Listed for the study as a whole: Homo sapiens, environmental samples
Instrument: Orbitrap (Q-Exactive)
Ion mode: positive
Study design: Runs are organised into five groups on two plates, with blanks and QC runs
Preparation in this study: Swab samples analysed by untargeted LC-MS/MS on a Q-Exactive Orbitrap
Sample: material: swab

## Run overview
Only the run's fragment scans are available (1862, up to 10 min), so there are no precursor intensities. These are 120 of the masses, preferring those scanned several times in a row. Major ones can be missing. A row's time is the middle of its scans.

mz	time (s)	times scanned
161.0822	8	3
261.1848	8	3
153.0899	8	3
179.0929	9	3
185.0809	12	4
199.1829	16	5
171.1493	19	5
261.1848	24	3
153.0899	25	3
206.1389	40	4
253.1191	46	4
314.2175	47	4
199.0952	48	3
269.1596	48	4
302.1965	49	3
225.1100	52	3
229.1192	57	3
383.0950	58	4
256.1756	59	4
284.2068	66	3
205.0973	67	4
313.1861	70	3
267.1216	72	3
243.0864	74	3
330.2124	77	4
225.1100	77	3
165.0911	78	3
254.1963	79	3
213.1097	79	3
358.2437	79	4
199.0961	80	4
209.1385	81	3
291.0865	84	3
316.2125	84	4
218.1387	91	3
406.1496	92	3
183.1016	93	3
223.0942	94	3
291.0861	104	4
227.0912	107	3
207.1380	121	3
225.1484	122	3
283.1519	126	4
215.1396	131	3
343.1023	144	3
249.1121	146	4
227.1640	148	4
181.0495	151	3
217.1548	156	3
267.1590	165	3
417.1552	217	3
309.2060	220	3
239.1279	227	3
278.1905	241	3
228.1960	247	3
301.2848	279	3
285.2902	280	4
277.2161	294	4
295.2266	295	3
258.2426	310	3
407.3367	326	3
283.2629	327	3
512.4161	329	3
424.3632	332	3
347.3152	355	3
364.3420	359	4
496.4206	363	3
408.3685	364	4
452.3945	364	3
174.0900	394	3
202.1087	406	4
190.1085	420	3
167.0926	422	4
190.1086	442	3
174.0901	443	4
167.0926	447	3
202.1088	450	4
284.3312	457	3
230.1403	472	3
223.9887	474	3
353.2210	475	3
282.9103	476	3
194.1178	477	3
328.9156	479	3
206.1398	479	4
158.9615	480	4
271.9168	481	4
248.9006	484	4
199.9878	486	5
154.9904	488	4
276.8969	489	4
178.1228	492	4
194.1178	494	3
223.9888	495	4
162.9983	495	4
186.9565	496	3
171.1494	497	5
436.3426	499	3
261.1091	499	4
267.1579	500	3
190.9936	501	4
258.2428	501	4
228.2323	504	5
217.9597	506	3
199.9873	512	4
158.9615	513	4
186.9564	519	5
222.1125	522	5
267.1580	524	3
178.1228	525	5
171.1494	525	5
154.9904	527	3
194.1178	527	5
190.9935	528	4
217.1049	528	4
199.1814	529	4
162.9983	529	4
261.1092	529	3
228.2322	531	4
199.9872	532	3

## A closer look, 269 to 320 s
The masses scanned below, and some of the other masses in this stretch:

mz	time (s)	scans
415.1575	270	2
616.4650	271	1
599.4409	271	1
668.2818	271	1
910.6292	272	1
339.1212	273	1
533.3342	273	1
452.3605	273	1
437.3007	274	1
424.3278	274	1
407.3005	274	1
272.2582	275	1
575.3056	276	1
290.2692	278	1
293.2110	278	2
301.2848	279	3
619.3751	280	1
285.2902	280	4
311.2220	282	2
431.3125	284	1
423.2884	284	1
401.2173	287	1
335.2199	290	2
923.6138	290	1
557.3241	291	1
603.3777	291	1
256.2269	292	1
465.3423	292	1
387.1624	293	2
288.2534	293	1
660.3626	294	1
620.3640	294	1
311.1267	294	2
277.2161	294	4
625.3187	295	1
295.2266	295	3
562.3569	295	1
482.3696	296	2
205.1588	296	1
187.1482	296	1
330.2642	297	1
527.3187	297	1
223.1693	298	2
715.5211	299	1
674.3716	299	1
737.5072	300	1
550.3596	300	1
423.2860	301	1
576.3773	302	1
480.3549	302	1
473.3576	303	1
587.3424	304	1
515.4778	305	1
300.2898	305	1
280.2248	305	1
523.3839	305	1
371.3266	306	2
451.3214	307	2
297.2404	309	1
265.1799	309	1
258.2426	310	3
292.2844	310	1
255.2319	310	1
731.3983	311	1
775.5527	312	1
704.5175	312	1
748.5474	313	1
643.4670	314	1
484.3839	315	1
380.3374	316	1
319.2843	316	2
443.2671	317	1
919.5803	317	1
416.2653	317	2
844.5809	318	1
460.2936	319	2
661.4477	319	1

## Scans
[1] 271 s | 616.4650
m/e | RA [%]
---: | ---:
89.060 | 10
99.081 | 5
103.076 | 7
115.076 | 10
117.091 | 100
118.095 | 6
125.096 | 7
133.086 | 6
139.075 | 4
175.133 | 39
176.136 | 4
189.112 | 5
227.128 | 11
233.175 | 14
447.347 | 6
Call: [M+NH4]+ of C30H62O11; best candidate, uncertain: PPG (10), CC(O)COC(C)COC(C)COC(C)COC(C)COC(C)COC(C)COC(C)COC(C)COC(C)CO.
Structure candidates for C30H62O11 [M+NH4]+, most likely first: PPG (10), CC(O)COC(C)COC(C)COC(C)COC(C)COC(C)COC(C)COC(C)COC(C)COC(C)CO: 0.66; CC(O)COC(C)COC(C)COC(C)COC(C)COCC(C)OCC(C)OCC(C)OCC(C)OCC(C)O: 0.07; none of these: 0.27
Assigned peaks: 89.060 C4H9O2+; 99.081 C6H11O+; 103.076 C5H11O2+; 115.076 C6H11O2+; 117.091 C6H13O2+; 125.096 C8H13O+; 139.075 C8H11O2+; 175.133 C9H19O3+; 189.112 C9H17O4+; 227.128 C12H19O4+; 233.175 C12H25O4+

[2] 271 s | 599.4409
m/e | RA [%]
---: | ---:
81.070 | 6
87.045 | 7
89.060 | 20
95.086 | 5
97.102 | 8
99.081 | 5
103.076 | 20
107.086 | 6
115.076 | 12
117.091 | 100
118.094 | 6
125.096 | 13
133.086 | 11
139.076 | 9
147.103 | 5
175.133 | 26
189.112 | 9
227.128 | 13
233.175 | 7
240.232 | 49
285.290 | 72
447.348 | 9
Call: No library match. No formula scored well. Fragments with one fitting formula: 125.096 C8H13O+, 117.091 C6H13O2+, 115.076 C6H11O2+, 107.086 C8H11+, 103.076 C5H11O2+, 99.081 C6H11O+, 97.102 C7H13+, 95.086 C7H11+, 89.060 C4H9O2+, 87.045 C4H7O2+, 81.070 C6H9+. Possible markers: 89.060 (polyethylene glycol unit).

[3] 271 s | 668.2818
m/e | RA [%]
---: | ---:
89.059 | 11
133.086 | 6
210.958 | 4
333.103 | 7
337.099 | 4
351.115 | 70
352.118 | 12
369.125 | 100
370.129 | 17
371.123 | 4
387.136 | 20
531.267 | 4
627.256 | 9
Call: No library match. No formula scored well. Fragments with one fitting formula: 89.059 C4H9O2+.

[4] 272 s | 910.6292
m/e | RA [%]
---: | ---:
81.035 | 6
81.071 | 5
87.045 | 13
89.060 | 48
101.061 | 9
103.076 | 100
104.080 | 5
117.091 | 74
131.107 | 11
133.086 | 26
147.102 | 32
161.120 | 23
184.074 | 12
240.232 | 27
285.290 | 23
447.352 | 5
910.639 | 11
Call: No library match. No formula scored well. Fragments with one fitting formula: 147.102 C7H15O3+, 131.107 C7H15O2+, 117.091 C6H13O2+, 103.076 C5H11O2+, 89.060 C4H9O2+, 87.045 C4H7O2+. Possible markers: 89.060 (polyethylene glycol unit).

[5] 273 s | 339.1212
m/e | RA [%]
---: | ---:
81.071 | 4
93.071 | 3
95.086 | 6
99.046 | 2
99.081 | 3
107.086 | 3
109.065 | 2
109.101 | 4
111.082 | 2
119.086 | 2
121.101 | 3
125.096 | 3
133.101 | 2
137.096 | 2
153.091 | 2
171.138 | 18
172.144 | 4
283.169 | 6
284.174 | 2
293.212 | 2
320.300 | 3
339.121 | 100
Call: Composition C20H19O5+; not identified further. This ion alone may not settle the call.

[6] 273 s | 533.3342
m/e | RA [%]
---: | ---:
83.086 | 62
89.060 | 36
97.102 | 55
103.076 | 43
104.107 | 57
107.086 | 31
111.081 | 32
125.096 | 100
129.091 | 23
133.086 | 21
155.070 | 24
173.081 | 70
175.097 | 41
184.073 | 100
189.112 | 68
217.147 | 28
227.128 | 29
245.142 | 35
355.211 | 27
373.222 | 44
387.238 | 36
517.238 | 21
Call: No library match. Ranked ion formulas (unconfirmed): C26H50N2O7P+ 0.37; C28H45N4O6+ 0.25. Fragments with one fitting formula: 155.070 C8H11O3+, 129.091 C7H13O2+, 125.096 C8H13O+, 111.081 C7H11O+, 107.086 C8H11+, 104.107 C5H14NO+, 103.076 C5H11O2+, 97.102 C7H13+, 89.060 C4H9O2+, 83.086 C6H11+. Possible markers: 104.107 (choline), 89.060 (polyethylene glycol unit).

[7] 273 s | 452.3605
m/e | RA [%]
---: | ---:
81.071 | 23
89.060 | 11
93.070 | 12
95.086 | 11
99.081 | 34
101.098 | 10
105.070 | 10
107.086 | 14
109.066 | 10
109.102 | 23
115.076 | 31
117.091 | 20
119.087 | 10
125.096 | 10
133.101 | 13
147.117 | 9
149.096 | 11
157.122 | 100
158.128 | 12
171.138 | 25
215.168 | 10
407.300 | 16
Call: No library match. No formula scored well. Fragments with one fitting formula: 157.122 C9H17O2+, 149.096 C10H13O+, 147.117 C11H15+, 125.096 C8H13O+, 117.091 C6H13O2+, 115.076 C6H11O2+, 109.102 C8H13+, 107.086 C8H11+, 105.070 C8H9+, 99.081 C6H11O+, 95.086 C7H11+, 93.070 C7H9+, 89.060 C4H9O2+, 81.071 C6H9+.

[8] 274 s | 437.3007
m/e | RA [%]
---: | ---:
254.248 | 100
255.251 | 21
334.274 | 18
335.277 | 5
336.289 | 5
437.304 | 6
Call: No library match. Ranked ion formulas (unconfirmed): C24H41N2O5+ 0.59. Assuming C24H41N2O5+: peaks explained: 336.289 C21H38NO2+, 334.274 C21H36NO2+, 254.248 C16H32NO+.

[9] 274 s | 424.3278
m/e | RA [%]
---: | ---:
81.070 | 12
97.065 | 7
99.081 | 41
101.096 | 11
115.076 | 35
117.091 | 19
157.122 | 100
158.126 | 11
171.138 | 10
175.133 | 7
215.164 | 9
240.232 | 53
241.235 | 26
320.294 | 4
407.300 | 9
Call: Tentative composition C21H46NO7+. This scan alone may not settle the call.
Structure candidates for C21H42O7 [M+NH4]+, most likely first: C=CCOCC(C)OCC(C)OCC(C)OCC(C)OCC(C)OCC(C)O: 0.11; C=CCOCCCOCCCOCCCOCCCOCCCOCCCO (in silico): 0.03; none of these: 0.86
Assigned peaks: 81.070 C6H9+; 97.065 C6H9O+; 99.081 C6H11O+; 101.096 C6H13O+; 115.076 C6H11O2+; 117.091 C6H13O2+; 157.122 C9H17O2+; 171.138 C10H19O2+; 175.133 C9H19O3+; 215.164 C12H23O3+; 407.300 C21H43O7+ (NH3 lost)

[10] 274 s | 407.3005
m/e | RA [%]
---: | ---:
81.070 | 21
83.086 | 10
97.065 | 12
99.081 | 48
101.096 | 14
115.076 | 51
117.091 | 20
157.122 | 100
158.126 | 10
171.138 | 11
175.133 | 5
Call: Tentative composition C21H43O7+. This ion alone may not settle the call.
Assigned peaks: 81.070 C6H9+; 83.086 C6H11+; 97.065 C6H9O+; 99.081 C6H11O+; 101.096 C6H13O+; 115.076 C6H11O2+; 117.091 C6H13O2+; 157.122 C9H17O2+; 171.138 C10H19O2+; 175.133 C9H19O3+

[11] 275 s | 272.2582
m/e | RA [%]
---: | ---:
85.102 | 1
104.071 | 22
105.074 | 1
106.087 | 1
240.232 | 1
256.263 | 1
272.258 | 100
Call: Likely 2-(Dodecyldimethylammonio)acetate, CCCCCCCCCCCC[N+](C)(C)CC(=O)[O-] or a close isomer (C16H33NO2, [M+H]+).
Assigned peaks: 85.102 C6H13+; 104.071 C4H10NO2+; 106.087 C4H12NO2+; 240.232 C15H30NO+ (CH4O lost); 272.258 precursor

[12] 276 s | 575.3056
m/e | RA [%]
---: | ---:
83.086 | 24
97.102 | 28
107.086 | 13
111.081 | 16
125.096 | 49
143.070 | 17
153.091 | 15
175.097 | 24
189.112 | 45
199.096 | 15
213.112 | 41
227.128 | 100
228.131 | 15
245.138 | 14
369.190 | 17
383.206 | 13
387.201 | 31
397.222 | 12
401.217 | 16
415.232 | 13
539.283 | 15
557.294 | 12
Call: Composition C28H47O12+; not identified further.
Assigned peaks: 83.086 C6H11+; 97.102 C7H13+; 107.086 C8H11+; 111.081 C7H11O+; 125.096 C8H13O+; 143.070 C7H11O3+; 153.091 C9H13O2+; 175.097 C8H15O4+; 189.112 C9H17O4+; 199.096 C10H15O4+; 213.112 C11H17O4+; 227.128 C12H19O4+; 245.138 C12H21O5+; 369.190 C19H29O7+; 383.206 C20H31O7+; 387.201 C19H31O8+; 397.222 C21H33O7+; 401.217 C20H33O8+; 415.232 C21H35O8+; 557.294 C28H45O11+ (H2O lost)

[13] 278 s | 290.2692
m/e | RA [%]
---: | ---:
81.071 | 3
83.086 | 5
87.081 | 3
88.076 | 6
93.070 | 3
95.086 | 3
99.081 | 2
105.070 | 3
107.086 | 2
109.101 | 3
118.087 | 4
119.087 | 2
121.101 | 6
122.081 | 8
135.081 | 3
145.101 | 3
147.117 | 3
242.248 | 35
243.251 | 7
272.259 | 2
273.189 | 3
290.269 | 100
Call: Tentative composition C16H36NO3+.
Assigned peaks: 81.071 C6H9+; 83.086 C6H11+; 87.081 C5H11O+; 88.076 C4H10NO+; 93.070 C7H9+; 95.086 C7H11+; 99.081 C6H11O+; 105.070 C8H9+; 107.086 C8H11+; 109.101 C8H13+; 118.087 C5H12NO2+; 121.101 C9H13+; 122.081 C4H12NO3+; 147.117 C11H15+; 242.248 C15H32NO+ (CH4O2 lost); 272.259 C16H34NO2+ (H2O lost); 290.269 precursor

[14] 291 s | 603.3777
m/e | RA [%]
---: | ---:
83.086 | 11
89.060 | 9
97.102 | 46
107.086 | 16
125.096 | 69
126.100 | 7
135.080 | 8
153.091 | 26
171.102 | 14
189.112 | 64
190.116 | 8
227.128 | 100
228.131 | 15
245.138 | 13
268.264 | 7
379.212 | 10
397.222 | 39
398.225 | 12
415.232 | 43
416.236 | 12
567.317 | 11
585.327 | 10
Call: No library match. No formula scored well. Fragments with one fitting formula: 171.102 C9H15O3+, 135.080 C9H11O+, 125.096 C8H13O+, 107.086 C8H11+, 97.102 C7H13+, 89.060 C4H9O2+, 83.086 C6H11+.

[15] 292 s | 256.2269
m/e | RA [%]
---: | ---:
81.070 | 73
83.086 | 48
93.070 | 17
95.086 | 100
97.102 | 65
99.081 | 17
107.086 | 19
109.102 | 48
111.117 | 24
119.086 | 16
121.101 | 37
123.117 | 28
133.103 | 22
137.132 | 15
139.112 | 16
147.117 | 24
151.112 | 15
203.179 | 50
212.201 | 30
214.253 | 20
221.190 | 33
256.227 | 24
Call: Composition C15H30NO2+; not identified further.
Assigned peaks: 81.070 C6H9+; 83.086 C6H11+; 93.070 C7H9+; 95.086 C7H11+; 97.102 C7H13+; 99.081 C6H11O+; 107.086 C8H11+; 109.102 C8H13+; 111.117 C8H15+; 119.086 C9H11+; 121.101 C9H13+; 123.117 C9H15+; 137.132 C10H17+; 139.112 C9H15O+; 203.179 C15H23+ (2 H2O + NH3 lost); 212.201 C13H26NO+ (C2H4O lost); 221.190 C15H25O+ (H2O + NH3 lost); 256.227 precursor

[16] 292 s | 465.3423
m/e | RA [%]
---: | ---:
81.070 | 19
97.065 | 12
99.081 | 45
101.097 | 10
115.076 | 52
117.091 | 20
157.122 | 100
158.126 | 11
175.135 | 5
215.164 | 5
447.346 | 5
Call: C24H49O8+; most likely C24H48O8 as [M+H]+. No structure assigned.
Structure candidates for C24H48O8 [M+H]+, most likely first: C=CCOCC(C)OCC(C)OCC(C)OCC(C)OCC(C)OCC(C)OCC(C)O (in silico): 0.16; CCC(C)(C)C(=O)OCC(C)OCC(C)OCC(C)OCC(C)OCC(C)OCC(C)O: 0.03; none of these: 0.81
Assigned peaks: 81.070 C6H9+; 97.065 C6H9O+; 99.081 C6H11O+; 101.097 C6H13O+; 115.076 C6H11O2+; 117.091 C6H13O2+; 157.122 C9H17O2+; 215.164 C12H23O3+

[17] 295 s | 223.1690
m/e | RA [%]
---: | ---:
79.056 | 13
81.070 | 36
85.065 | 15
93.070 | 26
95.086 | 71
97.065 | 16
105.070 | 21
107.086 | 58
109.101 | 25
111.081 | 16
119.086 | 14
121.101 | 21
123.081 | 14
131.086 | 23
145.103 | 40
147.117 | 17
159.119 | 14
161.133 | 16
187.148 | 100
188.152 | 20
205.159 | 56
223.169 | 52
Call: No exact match. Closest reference: 5-hydroxyculmorin, CC1(C)C(O)CCC2(C)C3C(O)CC2(C)C(O)C31 ([M+H-H2O]+ 237.1849), shifted by -14.0157 (-CH2). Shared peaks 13, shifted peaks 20. Ion formula C14H23O2+. The link is tentative.
Assigned peaks: 81.070 C6H9+; 85.065 C5H9O+; 93.070 C7H9+; 95.086 C7H11+; 97.065 C6H9O+; 105.070 C8H9+; 107.086 C8H11+; 109.101 C8H13+; 111.081 C7H11O+; 119.086 C9H11+; 121.101 C9H13+; 123.081 C8H11O+; 147.117 C11H15+ (C3H8O2 lost); 161.133 C12H17+ (C2H6O2 lost); 187.148 C14H19+ (2 H2O lost); 205.159 C14H21O+ (H2O lost); 223.169 precursor

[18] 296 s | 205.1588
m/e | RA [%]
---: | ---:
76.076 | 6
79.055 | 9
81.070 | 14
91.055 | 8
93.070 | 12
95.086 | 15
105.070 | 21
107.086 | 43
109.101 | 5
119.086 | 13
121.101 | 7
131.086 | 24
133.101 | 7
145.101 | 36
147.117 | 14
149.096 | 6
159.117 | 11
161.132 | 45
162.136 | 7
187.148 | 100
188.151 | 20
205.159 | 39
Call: Composition C14H21O+; not identified further.
Assigned peaks: 79.055 C6H7+; 81.070 C6H9+; 91.055 C7H7+; 93.070 C7H9+; 95.086 C7H11+; 105.070 C8H9+; 107.086 C8H11+ (C6H10O lost); 109.101 C8H13+ (C6H8O lost); 119.086 C9H11+ (C5H10O lost); 121.101 C9H13+ (C5H8O lost); 131.086 C10H11+ (C4H10O lost); 145.101 C11H13+ (C3H8O lost); 147.117 C11H15+ (C3H6O lost); 149.096 C10H13O+ (C4H8 lost); 159.117 C12H15+ (C2H6O lost); 161.132 C12H17+ (C2H4O lost); 187.148 C14H19+ (H2O lost); 205.159 precursor

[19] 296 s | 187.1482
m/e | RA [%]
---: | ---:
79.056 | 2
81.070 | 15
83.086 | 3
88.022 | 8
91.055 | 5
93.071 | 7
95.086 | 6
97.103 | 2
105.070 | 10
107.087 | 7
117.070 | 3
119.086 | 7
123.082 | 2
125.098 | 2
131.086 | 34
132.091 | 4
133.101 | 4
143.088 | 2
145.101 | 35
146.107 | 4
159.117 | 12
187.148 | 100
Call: Composition C14H19+; not identified further.
Assigned peaks: 81.070 C6H9+; 83.086 C6H11+; 91.055 C7H7+ (C7H12 lost); 95.086 C7H11+ (C7H8 lost); 105.070 C8H9+ (C6H10 lost); 117.070 C9H9+ (C5H10 lost); 119.086 C9H11+ (C5H8 lost); 131.086 C10H11+ (C4H8 lost); 145.101 C11H13+ (C3H6 lost); 159.117 C12H15+ (C2H4 lost); 187.148 precursor

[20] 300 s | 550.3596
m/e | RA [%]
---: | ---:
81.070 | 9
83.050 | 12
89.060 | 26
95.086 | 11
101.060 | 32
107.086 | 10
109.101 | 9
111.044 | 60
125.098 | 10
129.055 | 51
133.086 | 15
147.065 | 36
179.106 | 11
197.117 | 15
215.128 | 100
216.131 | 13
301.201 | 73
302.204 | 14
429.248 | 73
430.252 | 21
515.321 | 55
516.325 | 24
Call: C27H52NO10+; most likely C27H48O10 as [M+NH4]+. No structure assigned.
Assigned peaks: 81.070 C6H9+; 83.050 C5H7O+; 89.060 C4H9O2+; 95.086 C7H11+; 101.060 C5H9O2+; 107.086 C8H11+; 109.101 C8H13+; 111.044 C6H7O2+; 129.055 C6H9O3+; 147.065 C6H11O4+; 179.106 C11H15O2+; 197.117 C11H17O3+; 215.128 C11H19O4+; 301.201 C16H29O5+; 515.321 C27H47O9+ (H2O + NH3 lost)

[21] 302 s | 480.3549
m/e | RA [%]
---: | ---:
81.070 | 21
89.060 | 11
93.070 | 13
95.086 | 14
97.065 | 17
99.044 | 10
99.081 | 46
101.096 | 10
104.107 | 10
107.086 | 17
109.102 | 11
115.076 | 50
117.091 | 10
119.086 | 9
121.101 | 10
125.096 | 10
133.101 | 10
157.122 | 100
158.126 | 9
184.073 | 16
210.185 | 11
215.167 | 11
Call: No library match. Ranked ion formulas (unconfirmed): C24H50NO8+ 0.29. Fragments with one fitting formula: 157.122 C9H17O2+, 125.096 C8H13O+, 121.101 C9H13+, 119.086 C9H11+, 117.091 C6H13O2+, 115.076 C6H11O2+, 109.102 C8H13+, 107.086 C8H11+, 104.107 C5H14NO+, 101.096 C6H13O+, 99.081 C6H11O+, 99.044 C5H7O2+, 97.065 C6H9O+, 95.086 C7H11+, 93.070 C7H9+, 89.060 C4H9O2+, 81.070 C6H9+.

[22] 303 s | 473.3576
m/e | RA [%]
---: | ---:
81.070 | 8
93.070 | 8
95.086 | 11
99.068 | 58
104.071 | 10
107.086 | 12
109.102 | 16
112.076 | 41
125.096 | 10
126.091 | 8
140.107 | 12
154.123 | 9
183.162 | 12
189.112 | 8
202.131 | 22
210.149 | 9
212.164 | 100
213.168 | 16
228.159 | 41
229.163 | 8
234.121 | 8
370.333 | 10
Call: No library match. Ranked ion formulas (unconfirmed): C25H49N2O6+ 0.24. Fragments with one fitting formula: 154.123 C9H16NO+, 140.107 C8H14NO+, 126.091 C7H12NO+, 125.096 C8H13O+, 112.076 C6H10NO+, 109.102 C8H13+, 107.086 C8H11+, 104.071 C4H10NO2+, 95.086 C7H11+, 93.070 C7H9+, 81.070 C6H9+.

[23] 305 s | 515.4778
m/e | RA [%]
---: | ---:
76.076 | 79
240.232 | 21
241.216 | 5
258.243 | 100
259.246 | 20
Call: Composition C30H63N2O4+; not identified further.
Assigned peaks: 76.076 C3H10NO+; 240.232 C15H30NO+; 241.216 C15H29O2+; 258.243 C15H32NO2+

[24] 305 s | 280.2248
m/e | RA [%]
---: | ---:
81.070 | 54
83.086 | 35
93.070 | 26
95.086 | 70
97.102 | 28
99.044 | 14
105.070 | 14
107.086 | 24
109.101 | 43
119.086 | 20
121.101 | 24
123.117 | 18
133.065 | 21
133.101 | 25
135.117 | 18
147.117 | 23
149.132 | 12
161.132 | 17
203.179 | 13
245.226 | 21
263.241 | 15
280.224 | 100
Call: Tentatively the lipid FA 12:0 amide of isopropanolamine (C15H31NO2, [M+Na]+). This ion alone may not settle the call.
Assigned peaks: 81.070 C6H9+; 83.086 C6H11+; 93.070 C7H9+; 95.086 C7H11+; 97.102 C7H13+; 99.044 C5H7O2+; 105.070 C8H9+; 107.086 C8H11+; 109.101 C8H13+; 119.086 C9H11+; 121.101 C9H13+; 123.117 C9H15+; 135.117 C10H15+; 147.117 C11H15+; 149.132 C11H17+; 161.132 C12H17+; 203.179 C15H23+; 280.224 precursor

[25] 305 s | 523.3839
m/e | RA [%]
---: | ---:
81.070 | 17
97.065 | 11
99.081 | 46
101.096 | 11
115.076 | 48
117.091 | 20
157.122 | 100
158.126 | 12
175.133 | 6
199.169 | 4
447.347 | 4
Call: Composition C27H55O9+; not identified further. This ion alone may not settle the call.
Assigned peaks: 81.070 C6H9+; 97.065 C6H9O+; 99.081 C6H11O+; 101.096 C6H13O+; 115.076 C6H11O2+; 117.091 C6H13O2+; 157.122 C9H17O2+; 175.133 C9H19O3+; 199.169 C12H23O2+

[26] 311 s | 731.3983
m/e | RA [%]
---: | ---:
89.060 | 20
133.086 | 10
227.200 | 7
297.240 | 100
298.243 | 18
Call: Tentative composition C38H60NaO12+.
Assigned peaks: 89.060 C4H9O2+; 227.200 C14H27O2+; 297.240 C16H34NaO3+

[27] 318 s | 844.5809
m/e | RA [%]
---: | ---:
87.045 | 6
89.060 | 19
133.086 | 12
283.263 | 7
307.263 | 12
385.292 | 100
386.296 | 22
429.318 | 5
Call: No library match. No formula scored well. Fragments with one fitting formula: 89.060 C4H9O2+, 87.045 C4H7O2+. Possible markers: 89.060 (polyethylene glycol unit).

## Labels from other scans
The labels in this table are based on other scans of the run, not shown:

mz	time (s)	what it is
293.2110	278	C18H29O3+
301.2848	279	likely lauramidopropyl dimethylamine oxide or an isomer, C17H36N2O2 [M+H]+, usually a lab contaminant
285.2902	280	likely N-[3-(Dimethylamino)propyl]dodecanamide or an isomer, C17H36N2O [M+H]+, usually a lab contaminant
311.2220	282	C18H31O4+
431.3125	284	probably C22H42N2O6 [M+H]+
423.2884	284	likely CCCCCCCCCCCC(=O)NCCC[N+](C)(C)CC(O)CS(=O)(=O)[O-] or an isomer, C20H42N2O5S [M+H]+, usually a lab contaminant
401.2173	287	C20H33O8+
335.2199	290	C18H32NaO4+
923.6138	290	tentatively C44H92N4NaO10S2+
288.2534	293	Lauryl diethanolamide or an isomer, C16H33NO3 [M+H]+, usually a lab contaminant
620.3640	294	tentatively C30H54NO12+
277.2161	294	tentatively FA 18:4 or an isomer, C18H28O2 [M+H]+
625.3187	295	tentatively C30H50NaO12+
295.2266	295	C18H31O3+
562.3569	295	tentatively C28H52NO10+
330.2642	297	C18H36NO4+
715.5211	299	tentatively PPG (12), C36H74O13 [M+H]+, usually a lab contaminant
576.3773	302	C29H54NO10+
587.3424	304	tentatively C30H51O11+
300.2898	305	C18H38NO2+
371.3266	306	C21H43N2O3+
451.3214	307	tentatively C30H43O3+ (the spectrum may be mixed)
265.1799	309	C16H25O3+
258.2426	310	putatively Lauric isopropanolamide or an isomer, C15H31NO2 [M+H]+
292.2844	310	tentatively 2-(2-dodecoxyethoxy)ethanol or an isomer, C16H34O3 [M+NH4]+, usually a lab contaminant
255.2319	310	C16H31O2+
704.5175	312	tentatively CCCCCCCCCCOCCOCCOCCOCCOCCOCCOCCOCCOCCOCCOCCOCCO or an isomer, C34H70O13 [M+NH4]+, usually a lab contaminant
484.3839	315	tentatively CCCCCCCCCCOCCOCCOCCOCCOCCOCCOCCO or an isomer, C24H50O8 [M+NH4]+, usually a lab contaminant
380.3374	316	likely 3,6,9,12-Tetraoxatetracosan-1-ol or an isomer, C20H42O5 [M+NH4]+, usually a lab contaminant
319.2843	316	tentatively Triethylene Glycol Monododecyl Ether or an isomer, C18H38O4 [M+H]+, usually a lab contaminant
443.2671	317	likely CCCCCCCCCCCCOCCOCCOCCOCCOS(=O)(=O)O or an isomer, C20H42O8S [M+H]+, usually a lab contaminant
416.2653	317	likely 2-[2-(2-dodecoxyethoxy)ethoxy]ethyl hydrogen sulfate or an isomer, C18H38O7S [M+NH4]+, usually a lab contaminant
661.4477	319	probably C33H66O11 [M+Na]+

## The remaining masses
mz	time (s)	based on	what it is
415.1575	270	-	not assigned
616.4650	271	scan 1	tentatively PPG (10), C30H62O11 [M+NH4]+, usually a lab contaminant
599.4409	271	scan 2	not assigned
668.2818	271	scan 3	not assigned
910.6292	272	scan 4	not assigned
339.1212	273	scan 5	probably C20H19O5+
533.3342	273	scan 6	not assigned
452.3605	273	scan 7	not assigned
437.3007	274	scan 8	not assigned
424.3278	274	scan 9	tentatively C21H46NO7+
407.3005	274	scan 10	tentatively C21H43O7+
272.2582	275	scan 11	likely 2-(Dodecyldimethylammonio)acetate or an isomer, C16H33NO2 [M+H]+, usually a lab contaminant
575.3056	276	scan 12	C28H47O12+
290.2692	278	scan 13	tentatively C16H36NO3+
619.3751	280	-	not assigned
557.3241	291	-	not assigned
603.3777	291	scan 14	not assigned
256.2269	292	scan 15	C15H30NO2+
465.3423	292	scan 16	probably C24H48O8 [M+H]+
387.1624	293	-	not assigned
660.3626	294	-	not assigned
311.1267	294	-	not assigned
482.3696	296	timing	probably [M+NH4]+ of the molecule that gives 465.3423 (C24H48O8)
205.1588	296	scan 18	C14H21O+
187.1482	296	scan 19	C14H19+
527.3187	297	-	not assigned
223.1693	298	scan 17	C14H23O2+
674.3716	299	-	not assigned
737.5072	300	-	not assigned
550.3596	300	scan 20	probably C27H48O10 [M+NH4]+
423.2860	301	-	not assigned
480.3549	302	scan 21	not assigned
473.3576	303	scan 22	not assigned
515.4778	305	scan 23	C30H63N2O4+
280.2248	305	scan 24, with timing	probably [M+Na]+ of the molecule that gives 258.2426 (putatively Lauric isopropanolamide or an isomer)
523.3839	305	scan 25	probably C27H55O9+
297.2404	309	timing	probably [M+Na]+ of the molecule that gives 292.2844 (tentatively 2-(2-dodecoxyethoxy)ethanol or an isomer), usually a lab contaminant
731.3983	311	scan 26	tentatively C38H60NaO12+
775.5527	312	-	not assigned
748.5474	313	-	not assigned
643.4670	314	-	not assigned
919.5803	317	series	probably a PEG-type polymer or detergent, in a series with steps of C2H4O
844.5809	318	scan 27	not assigned
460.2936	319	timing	probably [M+NH4]+ of the molecule that gives 443.2671 (likely CCCCCCCCCCCCOCCOCCOCCOCCOS(=O)(=O)O or an isomer), usually a lab contaminant

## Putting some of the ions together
- At 292 s, 2 masses probably come from one molecule, C24H48O8: 465.3423 [M+H]+ and 482.3696 [M+NH4]+.
- At 310 s, 2 masses probably come from one molecule, putatively Lauric isopropanolamide or an isomer (C15H31NO2): 258.2426 [M+H]+ and 280.2248 [M+Na]+.
- At 310 s, 2 masses probably come from one molecule, tentatively 2-(2-dodecoxyethoxy)ethanol or an isomer (C16H34O3), usually a lab contaminant: 292.2844 [M+NH4]+ and 297.2404 [M+Na]+.
- At 317 s, 2 masses probably come from one molecule, likely CCCCCCCCCCCCOCCOCCOCCOCCOS(=O)(=O)O or an isomer (C20H42O8S), usually a lab contaminant: 443.2671 [M+H]+ and 460.2936 [M+NH4]+.